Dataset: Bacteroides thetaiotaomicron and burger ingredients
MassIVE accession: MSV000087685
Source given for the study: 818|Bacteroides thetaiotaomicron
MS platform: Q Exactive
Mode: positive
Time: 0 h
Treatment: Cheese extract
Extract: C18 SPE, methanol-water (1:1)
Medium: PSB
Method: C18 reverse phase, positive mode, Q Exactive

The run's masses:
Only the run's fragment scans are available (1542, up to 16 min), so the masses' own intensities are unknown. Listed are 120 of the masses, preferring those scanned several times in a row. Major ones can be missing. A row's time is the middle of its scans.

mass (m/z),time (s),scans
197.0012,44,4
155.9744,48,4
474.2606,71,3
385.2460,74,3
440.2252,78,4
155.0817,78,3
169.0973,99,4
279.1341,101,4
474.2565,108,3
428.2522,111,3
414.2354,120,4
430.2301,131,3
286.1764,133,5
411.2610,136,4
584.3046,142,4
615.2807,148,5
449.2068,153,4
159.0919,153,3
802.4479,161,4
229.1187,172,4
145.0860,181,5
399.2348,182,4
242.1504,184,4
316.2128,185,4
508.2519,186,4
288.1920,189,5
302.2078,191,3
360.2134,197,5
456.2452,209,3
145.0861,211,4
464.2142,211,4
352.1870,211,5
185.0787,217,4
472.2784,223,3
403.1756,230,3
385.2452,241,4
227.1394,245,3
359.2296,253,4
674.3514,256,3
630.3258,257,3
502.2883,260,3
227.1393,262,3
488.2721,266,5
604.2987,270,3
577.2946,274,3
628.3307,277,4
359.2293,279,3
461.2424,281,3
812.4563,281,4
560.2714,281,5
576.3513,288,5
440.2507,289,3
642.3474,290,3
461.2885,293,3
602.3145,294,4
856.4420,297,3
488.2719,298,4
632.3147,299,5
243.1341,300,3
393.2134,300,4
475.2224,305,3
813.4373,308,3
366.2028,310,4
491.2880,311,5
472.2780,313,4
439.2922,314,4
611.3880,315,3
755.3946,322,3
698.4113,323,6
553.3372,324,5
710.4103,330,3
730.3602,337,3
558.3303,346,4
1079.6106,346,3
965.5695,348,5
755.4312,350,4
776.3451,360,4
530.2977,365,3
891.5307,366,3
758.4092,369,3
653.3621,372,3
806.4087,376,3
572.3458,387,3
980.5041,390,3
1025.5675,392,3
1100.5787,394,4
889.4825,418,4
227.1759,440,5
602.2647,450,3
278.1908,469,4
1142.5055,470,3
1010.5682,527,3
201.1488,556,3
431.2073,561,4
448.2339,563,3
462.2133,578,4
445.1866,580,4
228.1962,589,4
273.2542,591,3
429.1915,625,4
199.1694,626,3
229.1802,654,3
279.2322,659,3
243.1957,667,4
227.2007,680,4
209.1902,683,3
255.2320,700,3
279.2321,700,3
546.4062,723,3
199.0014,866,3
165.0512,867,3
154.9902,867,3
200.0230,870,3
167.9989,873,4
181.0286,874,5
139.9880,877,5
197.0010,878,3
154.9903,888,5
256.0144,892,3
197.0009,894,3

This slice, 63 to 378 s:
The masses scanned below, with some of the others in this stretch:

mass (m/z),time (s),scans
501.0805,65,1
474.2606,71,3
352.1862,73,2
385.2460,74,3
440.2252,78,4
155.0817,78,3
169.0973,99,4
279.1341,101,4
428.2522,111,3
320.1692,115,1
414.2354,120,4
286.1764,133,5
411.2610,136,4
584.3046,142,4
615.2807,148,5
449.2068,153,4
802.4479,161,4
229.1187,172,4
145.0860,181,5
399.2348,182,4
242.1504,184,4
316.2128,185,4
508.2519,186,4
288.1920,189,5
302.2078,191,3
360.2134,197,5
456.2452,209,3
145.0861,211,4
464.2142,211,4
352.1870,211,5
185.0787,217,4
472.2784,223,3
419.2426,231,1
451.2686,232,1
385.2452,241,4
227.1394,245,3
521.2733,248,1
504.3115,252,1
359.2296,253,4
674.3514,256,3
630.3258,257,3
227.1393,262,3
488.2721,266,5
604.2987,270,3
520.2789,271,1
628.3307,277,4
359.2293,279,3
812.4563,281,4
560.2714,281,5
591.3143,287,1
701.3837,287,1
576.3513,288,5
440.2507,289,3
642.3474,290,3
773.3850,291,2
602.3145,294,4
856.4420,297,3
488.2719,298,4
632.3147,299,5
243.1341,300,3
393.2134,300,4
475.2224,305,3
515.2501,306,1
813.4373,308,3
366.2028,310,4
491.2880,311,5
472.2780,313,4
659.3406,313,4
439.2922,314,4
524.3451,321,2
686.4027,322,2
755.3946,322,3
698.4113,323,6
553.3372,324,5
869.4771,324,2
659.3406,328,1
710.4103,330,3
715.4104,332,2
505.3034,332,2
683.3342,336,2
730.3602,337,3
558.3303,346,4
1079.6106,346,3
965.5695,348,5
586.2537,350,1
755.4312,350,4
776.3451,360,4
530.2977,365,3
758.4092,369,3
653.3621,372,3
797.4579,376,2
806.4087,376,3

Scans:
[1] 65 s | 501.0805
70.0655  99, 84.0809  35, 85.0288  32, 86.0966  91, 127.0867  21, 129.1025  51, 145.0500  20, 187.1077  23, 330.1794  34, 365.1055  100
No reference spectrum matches. Formula: undetermined. By mass alone: 129.1025 C6H13N2O+, 86.0966 C5H12N+, 85.0288 C4H5O2+, 84.0809 C5H10N+, 70.0655 C4H8N+. Commonly read as 86.0966 (leucine or isoleucine immonium), 84.0809 (lysine or pipecolate immonium), 70.0655 (proline immonium), though other structures fit.

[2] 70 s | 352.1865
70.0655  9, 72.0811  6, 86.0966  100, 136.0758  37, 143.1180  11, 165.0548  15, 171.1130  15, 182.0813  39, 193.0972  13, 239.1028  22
Assigned ions: 182.0813 C9H12NO3+, 136.0758 C8H10NO+, 86.0966 C5H12N+. Likely formula C17H25N3O5 ([M+H]+, ion C17H26N3O5+). (p = 0.97).
Ranked candidates for C17H25N3O5 [M+H]+:
Gly-Leu-Tyr, CC(C)CC(NC(=O)CN)C(=O)NC(Cc1ccc(O)cc1)C(=O)O, p=0.07
Gly-Ile-Tyr, CCC(C)C(NC(=O)CN)C(=O)NC(Cc1ccc(O)cc1)C(=O)O, p=0.06
Ile-Gly-Tyr, CCC(C)C(N)C(=O)NCC(=O)NC(Cc1ccc(O)cc1)C(=O)O, p=0.06
Leu-Gly-Tyr, CC(C)CC(N)C(=O)NCC(=O)NC(Cc1ccc(O)cc1)C(=O)O, p=0.05
something else, p=0.76

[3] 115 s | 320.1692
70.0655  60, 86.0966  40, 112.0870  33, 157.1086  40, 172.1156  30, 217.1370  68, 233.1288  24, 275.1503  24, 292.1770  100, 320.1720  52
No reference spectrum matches. Formula: undetermined. By mass alone: 157.1086 C6H13N4O+, 112.0870 C5H10N3+, 86.0966 C5H12N+, 70.0655 C4H8N+. Commonly read as 86.0966 (leucine or isoleucine immonium), 70.0655 (proline immonium), though other structures fit.

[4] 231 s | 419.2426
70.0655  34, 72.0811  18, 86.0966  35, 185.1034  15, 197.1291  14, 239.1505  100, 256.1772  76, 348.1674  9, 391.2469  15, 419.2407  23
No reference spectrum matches. Formula: undetermined. Precursor loses CO to 391.2469. By mass alone: 86.0966 C5H12N+, 72.0811 C4H10N+, 70.0655 C4H8N+. Commonly read as 86.0966 (leucine or isoleucine immonium), 70.0655 (proline immonium), though other structures fit.

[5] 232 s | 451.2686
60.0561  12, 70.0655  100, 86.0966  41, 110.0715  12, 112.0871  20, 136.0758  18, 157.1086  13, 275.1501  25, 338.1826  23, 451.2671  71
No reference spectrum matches. Ranked ion formulas (unconfirmed): C24H36N4NaO3+, score 0.12; C21H35N6O5+, score 0.10. By mass alone: 157.1086 C6H13N4O+, 136.0758 C8H10NO+, 112.0871 C5H10N3+, 86.0966 C5H12N+, 70.0655 C4H8N+. Commonly read as 136.0758 (tyrosine immonium), 86.0966 (leucine or isoleucine immonium), 70.0655 (proline immonium), though other structures fit.

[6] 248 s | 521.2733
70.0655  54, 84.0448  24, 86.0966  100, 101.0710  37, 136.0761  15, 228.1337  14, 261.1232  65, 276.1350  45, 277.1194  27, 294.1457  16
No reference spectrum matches. Formula: undetermined. By mass alone: 136.0761 C8H10NO+, 101.0710 C4H9N2O+, 86.0966 C5H12N+, 84.0448 C4H6NO+, 70.0655 C4H8N+. Commonly read as 86.0966 (leucine or isoleucine immonium), 84.0448 (glutamate or glutamine fragment), 70.0655 (proline immonium), though other structures fit.

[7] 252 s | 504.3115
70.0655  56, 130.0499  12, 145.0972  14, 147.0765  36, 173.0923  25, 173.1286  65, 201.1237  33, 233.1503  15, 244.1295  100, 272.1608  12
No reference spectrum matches. Formula: undetermined. By mass alone: 173.1286 C8H17N2O2+, 173.0923 C7H13N2O3+, 147.0765 C5H11N2O3+, 145.0972 C6H13N2O2+, 70.0655 C4H8N+. Commonly read as 70.0655 (proline immonium), though other structures fit.

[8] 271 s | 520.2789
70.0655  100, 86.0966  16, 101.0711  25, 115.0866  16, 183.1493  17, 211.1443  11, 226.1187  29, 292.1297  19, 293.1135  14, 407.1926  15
Peaks explained: 292.1297 C14H18N3O4+, 226.1187 C10H16N3O3+, 101.0711 C4H9N2O+, 70.0655 C4H8N+. Likely formula C25H37N5O7 ([M+H]+, ion C25H38N5O7+). (p = 1.00)

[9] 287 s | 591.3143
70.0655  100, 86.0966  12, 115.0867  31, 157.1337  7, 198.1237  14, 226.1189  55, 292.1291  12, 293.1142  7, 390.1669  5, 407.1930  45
Fragments: 407.1930 C19H27N4O6+, 226.1189 C10H16N3O3+, 115.0867 C5H11N2O+, 70.0655 C4H8N+. Likely formula C28H42N6O8 ([M+H]+, ion C28H43N6O8+). (p = 1.00). Likely class: Polypeptides.
Ranked candidates for C28H42N6O8 [M+H]+:
CCC(C)C(NC(=O)C(C)N)C(=O)N1CCCC1C(=O)NC(CCC(N)=O)C(=O)NC(Cc1ccc(O)cc1)C(=O)O (in silico), p=0.09
CC(C)CC(NC(=O)C(C)N)C(=O)N1CCCC1C(=O)NC(CCC(N)=O)C(=O)NC(Cc1ccc(O)cc1)C(=O)O (in silico), p=0.03
something else, p=0.88

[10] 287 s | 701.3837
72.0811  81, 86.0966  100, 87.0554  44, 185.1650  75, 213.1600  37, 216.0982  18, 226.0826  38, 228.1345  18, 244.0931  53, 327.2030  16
Assigned product ions: 244.0931 C9H14N3O5+, 226.0826 C9H12N3O4+, 185.1650 C10H21N2O+, 87.0554 C3H7N2O+, 86.0966 C5H12N+, 72.0811 C4H10N+. Likely formula C30H52N8O11 ([M+H]+, ion C30H53N8O11+). (p = 0.99) Likely class: Carboxylic acids and derivatives.

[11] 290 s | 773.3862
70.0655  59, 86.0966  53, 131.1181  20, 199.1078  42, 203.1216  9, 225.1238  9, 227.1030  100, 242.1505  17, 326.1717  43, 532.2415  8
Peaks explained: 242.1505 C11H20N3O3+, 131.1181 C6H15N2O+, 86.0966 C5H12N+, 70.0655 C4H8N+. Likely formula C33H56N8O11S ([M+H]+, ion C33H57N8O11S+). (p = 0.97). Likely class: Carboxylic acids and derivatives.
Ranked candidates for C33H56N8O11S [M+H]+:
CSCCC(NC(=O)C(NC(=O)C(CCC(=O)O)NC(=O)C1CCCN1C(=O)C(CCC(N)=O)NC(=O)C(N)CC(C)C)C(C)C)C(=O)NCC(=O)O (in silico), p=0.16
something else, p=0.84

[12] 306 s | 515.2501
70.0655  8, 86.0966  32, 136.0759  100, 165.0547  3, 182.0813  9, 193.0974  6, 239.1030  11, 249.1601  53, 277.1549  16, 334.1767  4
Fragments: 249.1601 C14H21N2O2+, 136.0759 C8H10NO+, 86.0966 C5H12N+. Likely formula C26H34N4O7 ([M+H]+, ion C26H35N4O7+). (p = 0.99).
Ranked candidates for C26H34N4O7 [M+H]+:
CC(C)CC(NC(=O)C(N)Cc1ccc(O)cc1)C(=O)NCC(=O)NC(Cc1ccc(O)cc1)C(=O)O (in silico), p=0.20
something else, p=0.80

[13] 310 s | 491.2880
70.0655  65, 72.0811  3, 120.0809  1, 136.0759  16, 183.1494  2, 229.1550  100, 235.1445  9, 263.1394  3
Fragments: 235.1445 C13H19N2O2+, 229.1550 C11H21N2O3+, 136.0759 C8H10NO+, 70.0655 C4H8N+. Ion formula probably C25H39N4O6+. (p = 0.89)

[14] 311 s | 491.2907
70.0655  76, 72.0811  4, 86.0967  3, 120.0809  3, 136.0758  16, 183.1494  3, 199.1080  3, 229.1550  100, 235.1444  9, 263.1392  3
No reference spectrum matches. Ranked ion formulas (unconfirmed): C30H39N2O4+, score 0.79. Top candidate: [M+H]+ of C30H38N2O4. Assuming C30H39N2O4+: peaks explained: 229.1550 C11H21N2O3+, 136.0758 C8H10NO+, 70.0655 C4H8N+.

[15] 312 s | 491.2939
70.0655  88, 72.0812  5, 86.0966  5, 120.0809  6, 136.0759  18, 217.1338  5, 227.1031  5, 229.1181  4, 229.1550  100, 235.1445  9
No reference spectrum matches. Ranked ion formulas (unconfirmed): C27H43N2O4S+, score 0.71. Assuming C27H43N2O4S+: fragment formulas: 235.1445 C13H19N2O2+, 229.1550 C11H21N2O3+, 136.0759 C8H10NO+, 70.0655 C4H8N+.

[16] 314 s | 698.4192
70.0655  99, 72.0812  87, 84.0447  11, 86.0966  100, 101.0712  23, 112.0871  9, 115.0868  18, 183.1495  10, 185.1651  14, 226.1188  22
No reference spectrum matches. Formula: undetermined. By mass alone: 115.0868 C5H11N2O+, 101.0712 C4H9N2O+, 86.0966 C5H12N+, 72.0812 C4H10N+, 70.0655 C4H8N+. Commonly read as 86.0966 (leucine or isoleucine immonium), 70.0655 (proline immonium), though other structures fit.

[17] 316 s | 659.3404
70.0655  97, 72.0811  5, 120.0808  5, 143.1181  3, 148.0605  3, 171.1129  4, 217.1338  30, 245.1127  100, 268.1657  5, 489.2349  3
Assigned product ions: 268.1657 C13H22N3O3+, 245.1127 C10H17N2O5+, 217.1338 C13H17N2O+, 120.0808 C8H10N+, 72.0811 C4H10N+, 70.0655 C4H8N+. [M+H]+ of C32H46N6O9; probably CC(NC(=O)C(N)C(C)C)C(=O)N1CCCC1C(=O)NC(Cc1ccccc1)C(=O)N1CCCC1C(=O)NC(CCC(=O)O)C(=O)O or a near isomer. (p = 0.74) Likely class: Carboxylic acids and derivatives.

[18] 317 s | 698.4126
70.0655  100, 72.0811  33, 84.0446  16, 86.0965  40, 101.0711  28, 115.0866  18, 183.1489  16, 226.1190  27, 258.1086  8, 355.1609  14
Likely formula C32H55N7O10 ([M+H]+, ion C32H56N7O10+). (p = 0.86) Likely class: Carboxylic acids and derivatives. A better scan would help confirm this.

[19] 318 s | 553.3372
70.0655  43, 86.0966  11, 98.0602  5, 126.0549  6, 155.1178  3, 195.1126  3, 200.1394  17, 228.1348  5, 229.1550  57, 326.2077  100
Tentatively CCC(C)C(NC(=O)C(N)CC(N)=O)C(=O)N1CCCC1C(=O)N1CCCC1C(=O)NC(CC(C)C)C(=O)O or a related isomer (C26H44N6O7, [M+H]+). (p = 0.52) Likely class: Polypeptides. A better scan would help confirm this.

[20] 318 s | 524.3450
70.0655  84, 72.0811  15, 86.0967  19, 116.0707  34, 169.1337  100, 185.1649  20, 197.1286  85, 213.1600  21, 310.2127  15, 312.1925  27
Tentatively CC(C)CC(NC(=O)C(N)C(C)C)C(=O)N1CCCC1C(=O)NC(C(=O)N1CCCC1C(=O)O)C(C)C or a related isomer (C26H45N5O6, [M+H]+). (p = 0.61) Likely class: Polypeptides.

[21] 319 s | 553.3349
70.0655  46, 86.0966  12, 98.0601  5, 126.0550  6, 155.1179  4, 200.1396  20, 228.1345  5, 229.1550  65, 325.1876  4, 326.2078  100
Assigned ions: 326.2078 C16H28N3O4+, 229.1550 C11H21N2O3+. Tentatively CCC(C)C(NC(=O)C(N)CC(N)=O)C(=O)N1CCCC1C(=O)N1CCCC1C(=O)NC(CC(C)C)C(=O)O or a related isomer (C26H44N6O7, [M+H]+). (p = 0.53) Likely class: Polypeptides.

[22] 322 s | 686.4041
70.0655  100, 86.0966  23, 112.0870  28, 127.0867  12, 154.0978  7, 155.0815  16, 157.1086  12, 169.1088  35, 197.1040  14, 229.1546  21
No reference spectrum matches. Formula: undetermined. By mass alone: 155.0815 C7H11N2O2+, 127.0867 C6H11N2O+, 112.0870 C5H10N3+, 86.0966 C5H12N+, 70.0655 C4H8N+. Commonly read as 86.0966 (leucine or isoleucine immonium), 70.0655 (proline immonium), though other structures fit.

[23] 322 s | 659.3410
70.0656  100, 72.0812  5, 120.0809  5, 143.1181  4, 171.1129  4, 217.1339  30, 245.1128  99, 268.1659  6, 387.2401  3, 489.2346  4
Assigned ions: 245.1128 C10H17N2O5+, 217.1339 C13H17N2O+, 70.0656 C4H8N+. [M+H]+ of C32H46N6O9; probably CC(NC(=O)C(N)C(C)C)C(=O)N1CCCC1C(=O)NC(Cc1ccccc1)C(=O)N1CCCC1C(=O)NC(CCC(=O)O)C(=O)O or a near isomer. (p = 0.74) Likely class: Carboxylic acids and derivatives.

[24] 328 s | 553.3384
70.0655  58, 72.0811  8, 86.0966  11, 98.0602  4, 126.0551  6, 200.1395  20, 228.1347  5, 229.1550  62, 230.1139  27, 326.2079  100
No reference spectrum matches. Ranked ion formulas (unconfirmed): C31H45N4O5+, score 0.11. By mass alone: 126.0551 C6H8NO2+, 86.0966 C5H12N+, 72.0811 C4H10N+, 70.0655 C4H8N+. Commonly read as 70.0655 (proline immonium), though other structures fit.

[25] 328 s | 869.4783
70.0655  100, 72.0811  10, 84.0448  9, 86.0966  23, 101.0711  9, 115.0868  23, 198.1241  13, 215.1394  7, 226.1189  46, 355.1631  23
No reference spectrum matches. Formula: undetermined. By mass alone: 115.0868 C5H11N2O+, 86.0966 C5H12N+, 84.0448 C4H6NO+, 72.0811 C4H10N+, 70.0655 C4H8N+. Commonly read as 86.0966 (leucine or isoleucine immonium), 70.0655 (proline immonium), though other structures fit.

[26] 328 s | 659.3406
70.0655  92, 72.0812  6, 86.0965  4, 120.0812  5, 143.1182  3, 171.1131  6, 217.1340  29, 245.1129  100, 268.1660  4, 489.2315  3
[M+H]+ of C32H46N6O9; probably CC(NC(=O)C(N)C(C)C)C(=O)N1CCCC1C(=O)NC(Cc1ccccc1)C(=O)N1CCCC1C(=O)NC(CCC(=O)O)C(=O)O or a near isomer. (p = 0.74) Likely class: Carboxylic acids and derivatives.

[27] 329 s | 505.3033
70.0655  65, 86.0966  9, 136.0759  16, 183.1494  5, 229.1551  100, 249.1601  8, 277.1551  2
Fragments: 229.1551 C11H21N2O3+, 136.0759 C8H10NO+, 70.0655 C4H8N+. Tentatively CCC(C)C(NC(=O)C1CCCN1C(=O)C(NC(=O)C(N)Cc1ccc(O)cc1)C(C)CC)C(=O)O or a related isomer (C26H40N4O6, [M+H]+). (p = 0.53)

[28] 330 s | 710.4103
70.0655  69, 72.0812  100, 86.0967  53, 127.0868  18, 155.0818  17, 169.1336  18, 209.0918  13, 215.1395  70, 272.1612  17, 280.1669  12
Assigned ions: 215.1395 C10H19N2O3+, 169.1336 C9H17N2O+, 127.0868 C6H11N2O+, 86.0967 C5H12N+, 72.0812 C4H10N+, 70.0655 C4H8N+. [M+H]+ of C33H55N7O10; probably CC(C)CC(NC(=O)C(NC(=O)C1CCCN1C(=O)C(N)CCC(=O)O)C(C)C)C(=O)NCC(=O)N1CCCC1C(=O)NC(C(=O)O)C(C)C or a near isomer. (p = 0.74)

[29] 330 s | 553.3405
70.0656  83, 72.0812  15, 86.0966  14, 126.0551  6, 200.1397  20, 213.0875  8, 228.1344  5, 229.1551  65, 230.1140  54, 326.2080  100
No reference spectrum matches. Formula: undetermined. By mass alone: 126.0551 C6H8NO2+, 86.0966 C5H12N+, 72.0812 C4H10N+, 70.0656 C4H8N+. Commonly read as 70.0656 (proline immonium), though other structures fit.

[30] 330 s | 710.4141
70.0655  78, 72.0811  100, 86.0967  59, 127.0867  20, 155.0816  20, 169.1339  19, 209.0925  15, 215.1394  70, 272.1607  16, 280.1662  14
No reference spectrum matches. Formula: undetermined. By mass alone: 155.0816 C7H11N2O2+, 127.0867 C6H11N2O+, 86.0967 C5H12N+, 72.0811 C4H10N+, 70.0655 C4H8N+. Commonly read as 86.0967 (leucine or isoleucine immonium), 70.0655 (proline immonium), though other structures fit.

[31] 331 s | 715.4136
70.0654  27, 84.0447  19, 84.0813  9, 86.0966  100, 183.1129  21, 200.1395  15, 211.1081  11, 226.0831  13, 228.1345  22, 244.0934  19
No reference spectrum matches. Formula: undetermined. By mass alone: 86.0966 C5H12N+, 84.0813 C5H10N+, 84.0447 C4H6NO+, 70.0654 C4H8N+. Commonly read as 86.0966 (leucine or isoleucine immonium), 84.0447 (glutamate or glutamine fragment), 70.0654 (proline immonium), though other structures fit.

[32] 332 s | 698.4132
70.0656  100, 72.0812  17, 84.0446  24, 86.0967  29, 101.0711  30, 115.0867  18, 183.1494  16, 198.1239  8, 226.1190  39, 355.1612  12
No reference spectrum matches. Formula: undetermined. By mass alone: 115.0867 C5H11N2O+, 101.0711 C4H9N2O+, 86.0967 C5H12N+, 84.0446 C4H6NO+, 70.0656 C4H8N+. Commonly read as 86.0967 (leucine or isoleucine immonium), 84.0446 (glutamate or glutamine fragment), 70.0656 (proline immonium), though other structures fit.

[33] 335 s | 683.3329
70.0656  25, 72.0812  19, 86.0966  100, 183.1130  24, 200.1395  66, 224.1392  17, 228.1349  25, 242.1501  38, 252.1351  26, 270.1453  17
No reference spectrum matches. Formula: undetermined. By mass alone: 86.0966 C5H12N+, 72.0812 C4H10N+, 70.0656 C4H8N+. Commonly read as 86.0966 (leucine or isoleucine immonium), 70.0656 (proline immonium), though other structures fit.

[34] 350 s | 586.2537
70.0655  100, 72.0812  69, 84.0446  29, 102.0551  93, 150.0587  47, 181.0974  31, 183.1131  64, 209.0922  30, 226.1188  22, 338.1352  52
Fragments: 183.1131 C9H15N2O2+, 102.0551 C4H8NO2+, 72.0812 C4H10N+, 70.0655 C4H8N+. Ion formula probably C25H40N5O9S+. (p = 0.56).
Ranked candidates for C25H39N5O9S [M+H]+:
CSCCC(NC(=O)C(NC(=O)C(CCC(=O)O)NC(=O)C1CCCN1C(=O)C1CCC(=O)N1)C(C)C)C(=O)O (in silico), p=0.10
something else, p=0.90

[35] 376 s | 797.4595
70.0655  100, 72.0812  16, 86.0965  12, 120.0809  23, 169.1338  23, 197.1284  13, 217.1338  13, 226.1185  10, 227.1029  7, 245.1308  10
Assigned ions: 217.1338 C13H17N2O+, 197.1284 C10H17N2O2+, 169.1338 C9H17N2O+, 120.0809 C8H10N+, 72.0812 C4H10N+, 70.0655 C4H8N+. Likely formula C40H60N8O9 ([M+H]+, ion C40H61N8O9+). (p = 0.81).
Ranked candidates for C40H60N8O9 [M+H]+:
CC(C)CC(NC(=O)C(Cc1ccccc1)NC(=O)C1CCCN1C(=O)C1CCCN1C(=O)C(N)C(C)C)C(=O)NC(CCC(N)=O)C(=O)N1CCCC1C(=O)O, p=0.48
something else, p=0.52

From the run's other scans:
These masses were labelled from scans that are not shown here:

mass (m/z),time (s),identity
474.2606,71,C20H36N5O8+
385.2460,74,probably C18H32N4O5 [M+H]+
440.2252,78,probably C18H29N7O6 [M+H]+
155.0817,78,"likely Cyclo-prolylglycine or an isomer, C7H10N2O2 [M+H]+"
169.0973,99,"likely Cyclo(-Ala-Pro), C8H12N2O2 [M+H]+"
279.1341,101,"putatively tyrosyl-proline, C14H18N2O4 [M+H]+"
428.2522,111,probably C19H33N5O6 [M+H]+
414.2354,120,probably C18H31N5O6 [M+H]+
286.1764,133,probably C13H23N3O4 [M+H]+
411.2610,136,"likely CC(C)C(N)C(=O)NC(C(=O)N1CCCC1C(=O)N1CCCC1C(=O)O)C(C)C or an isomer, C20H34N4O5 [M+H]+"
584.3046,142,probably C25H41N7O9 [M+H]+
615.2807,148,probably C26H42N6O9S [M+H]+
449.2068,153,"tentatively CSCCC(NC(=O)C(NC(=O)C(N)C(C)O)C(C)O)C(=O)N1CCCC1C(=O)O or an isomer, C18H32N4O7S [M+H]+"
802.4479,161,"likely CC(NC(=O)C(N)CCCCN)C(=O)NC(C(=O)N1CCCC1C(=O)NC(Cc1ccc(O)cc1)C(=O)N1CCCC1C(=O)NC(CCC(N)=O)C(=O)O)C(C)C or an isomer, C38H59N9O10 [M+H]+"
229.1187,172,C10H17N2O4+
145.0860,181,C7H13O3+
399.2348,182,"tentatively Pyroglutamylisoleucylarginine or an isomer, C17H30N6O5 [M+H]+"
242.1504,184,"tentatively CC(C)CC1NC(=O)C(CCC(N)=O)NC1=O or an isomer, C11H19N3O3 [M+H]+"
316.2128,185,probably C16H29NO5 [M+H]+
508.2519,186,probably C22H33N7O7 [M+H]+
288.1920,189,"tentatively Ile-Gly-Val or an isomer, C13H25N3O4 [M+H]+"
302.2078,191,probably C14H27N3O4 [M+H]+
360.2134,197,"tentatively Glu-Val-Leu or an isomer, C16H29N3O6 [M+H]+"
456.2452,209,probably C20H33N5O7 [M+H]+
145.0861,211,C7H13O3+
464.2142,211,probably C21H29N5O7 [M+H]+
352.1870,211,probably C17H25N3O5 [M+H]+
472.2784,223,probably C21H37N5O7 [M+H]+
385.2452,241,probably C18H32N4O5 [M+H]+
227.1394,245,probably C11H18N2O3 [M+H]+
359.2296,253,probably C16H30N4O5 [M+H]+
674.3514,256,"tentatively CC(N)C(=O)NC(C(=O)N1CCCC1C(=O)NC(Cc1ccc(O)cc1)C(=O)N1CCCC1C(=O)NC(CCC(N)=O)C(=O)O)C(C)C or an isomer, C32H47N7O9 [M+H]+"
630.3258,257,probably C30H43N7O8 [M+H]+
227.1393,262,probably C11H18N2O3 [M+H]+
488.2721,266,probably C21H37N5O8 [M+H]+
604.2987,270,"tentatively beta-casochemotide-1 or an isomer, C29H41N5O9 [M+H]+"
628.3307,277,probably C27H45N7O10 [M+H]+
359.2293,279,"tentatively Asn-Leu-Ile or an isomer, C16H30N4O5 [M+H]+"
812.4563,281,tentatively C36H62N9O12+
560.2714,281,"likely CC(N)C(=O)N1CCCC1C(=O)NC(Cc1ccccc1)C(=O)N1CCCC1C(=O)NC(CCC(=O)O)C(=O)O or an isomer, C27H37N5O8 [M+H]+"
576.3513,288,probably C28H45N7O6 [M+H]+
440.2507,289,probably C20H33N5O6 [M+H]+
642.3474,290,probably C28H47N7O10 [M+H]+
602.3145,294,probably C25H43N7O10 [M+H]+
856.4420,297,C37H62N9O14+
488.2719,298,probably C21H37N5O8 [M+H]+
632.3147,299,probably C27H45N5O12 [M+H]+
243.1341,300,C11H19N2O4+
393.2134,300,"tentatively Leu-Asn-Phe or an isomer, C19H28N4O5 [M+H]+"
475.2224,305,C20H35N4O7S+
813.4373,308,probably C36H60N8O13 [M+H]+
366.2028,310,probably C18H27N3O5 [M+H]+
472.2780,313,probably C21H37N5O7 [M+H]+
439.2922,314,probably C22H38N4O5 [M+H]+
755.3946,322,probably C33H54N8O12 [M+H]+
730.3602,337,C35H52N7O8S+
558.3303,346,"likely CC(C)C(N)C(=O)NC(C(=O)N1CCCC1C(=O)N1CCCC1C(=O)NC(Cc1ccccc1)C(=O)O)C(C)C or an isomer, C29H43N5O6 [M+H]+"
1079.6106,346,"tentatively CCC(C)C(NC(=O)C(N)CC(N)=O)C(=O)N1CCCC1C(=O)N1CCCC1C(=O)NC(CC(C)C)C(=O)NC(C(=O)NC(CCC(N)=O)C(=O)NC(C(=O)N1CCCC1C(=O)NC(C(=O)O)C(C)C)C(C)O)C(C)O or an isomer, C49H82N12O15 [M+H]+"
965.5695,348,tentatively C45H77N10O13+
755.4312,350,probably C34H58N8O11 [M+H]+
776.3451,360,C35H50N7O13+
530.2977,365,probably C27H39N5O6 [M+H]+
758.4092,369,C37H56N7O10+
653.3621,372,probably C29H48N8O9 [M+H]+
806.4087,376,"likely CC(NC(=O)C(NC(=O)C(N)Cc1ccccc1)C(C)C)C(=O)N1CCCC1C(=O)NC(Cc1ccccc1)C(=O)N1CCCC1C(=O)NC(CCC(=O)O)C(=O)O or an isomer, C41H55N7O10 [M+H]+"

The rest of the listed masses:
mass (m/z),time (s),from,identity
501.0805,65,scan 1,unassigned
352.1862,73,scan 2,probably C17H25N3O5 [M+H]+
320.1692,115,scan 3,unassigned
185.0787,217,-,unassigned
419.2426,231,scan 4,unassigned
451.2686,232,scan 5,unassigned
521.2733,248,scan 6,unassigned
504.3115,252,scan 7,unassigned
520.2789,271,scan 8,probably C25H37N5O7 [M+H]+
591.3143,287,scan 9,probably C28H42N6O8 [M+H]+
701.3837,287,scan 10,probably C30H52N8O11 [M+H]+
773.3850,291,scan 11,probably C33H56N8O11S [M+H]+
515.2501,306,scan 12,probably C26H34N4O7 [M+H]+
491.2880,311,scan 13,tentatively C25H39N4O6+
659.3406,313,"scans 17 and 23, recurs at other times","likely CC(NC(=O)C(N)C(C)C)C(=O)N1CCCC1C(=O)NC(Cc1ccccc1)C(=O)N1CCCC1C(=O)NC(CCC(=O)O)C(=O)O or an isomer, C32H46N6O9 [M+H]+ (perhaps background, or a peak's tail)"
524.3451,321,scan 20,"tentatively CC(C)CC(NC(=O)C(N)C(C)C)C(=O)N1CCCC1C(=O)NC(C(=O)N1CCCC1C(=O)O)C(C)C or an isomer, C26H45N5O6 [M+H]+"
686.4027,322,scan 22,unassigned
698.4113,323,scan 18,probably C32H55N7O10 [M+H]+
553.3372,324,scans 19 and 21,"tentatively CCC(C)C(NC(=O)C(N)CC(N)=O)C(=O)N1CCCC1C(=O)N1CCCC1C(=O)NC(CC(C)C)C(=O)O or an isomer, C26H44N6O7 [M+H]+"
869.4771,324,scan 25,unassigned
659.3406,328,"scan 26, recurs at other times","likely CC(NC(=O)C(N)C(C)C)C(=O)N1CCCC1C(=O)NC(Cc1ccccc1)C(=O)N1CCCC1C(=O)NC(CCC(=O)O)C(=O)O or an isomer, C32H46N6O9 [M+H]+ (perhaps background, or a peak's tail)"
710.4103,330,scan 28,"likely CC(C)CC(NC(=O)C(NC(=O)C1CCCN1C(=O)C(N)CCC(=O)O)C(C)C)C(=O)NCC(=O)N1CCCC1C(=O)NC(C(=O)O)C(C)C or an isomer, C33H55N7O10 [M+H]+"
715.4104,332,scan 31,unassigned
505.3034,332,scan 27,"tentatively CCC(C)C(NC(=O)C1CCCN1C(=O)C(NC(=O)C(N)Cc1ccc(O)cc1)C(C)CC)C(=O)O or an isomer, C26H40N4O6 [M+H]+"
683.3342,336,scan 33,unassigned
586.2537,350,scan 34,tentatively C25H40N5O9S+
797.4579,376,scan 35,probably C40H60N8O9 [M+H]+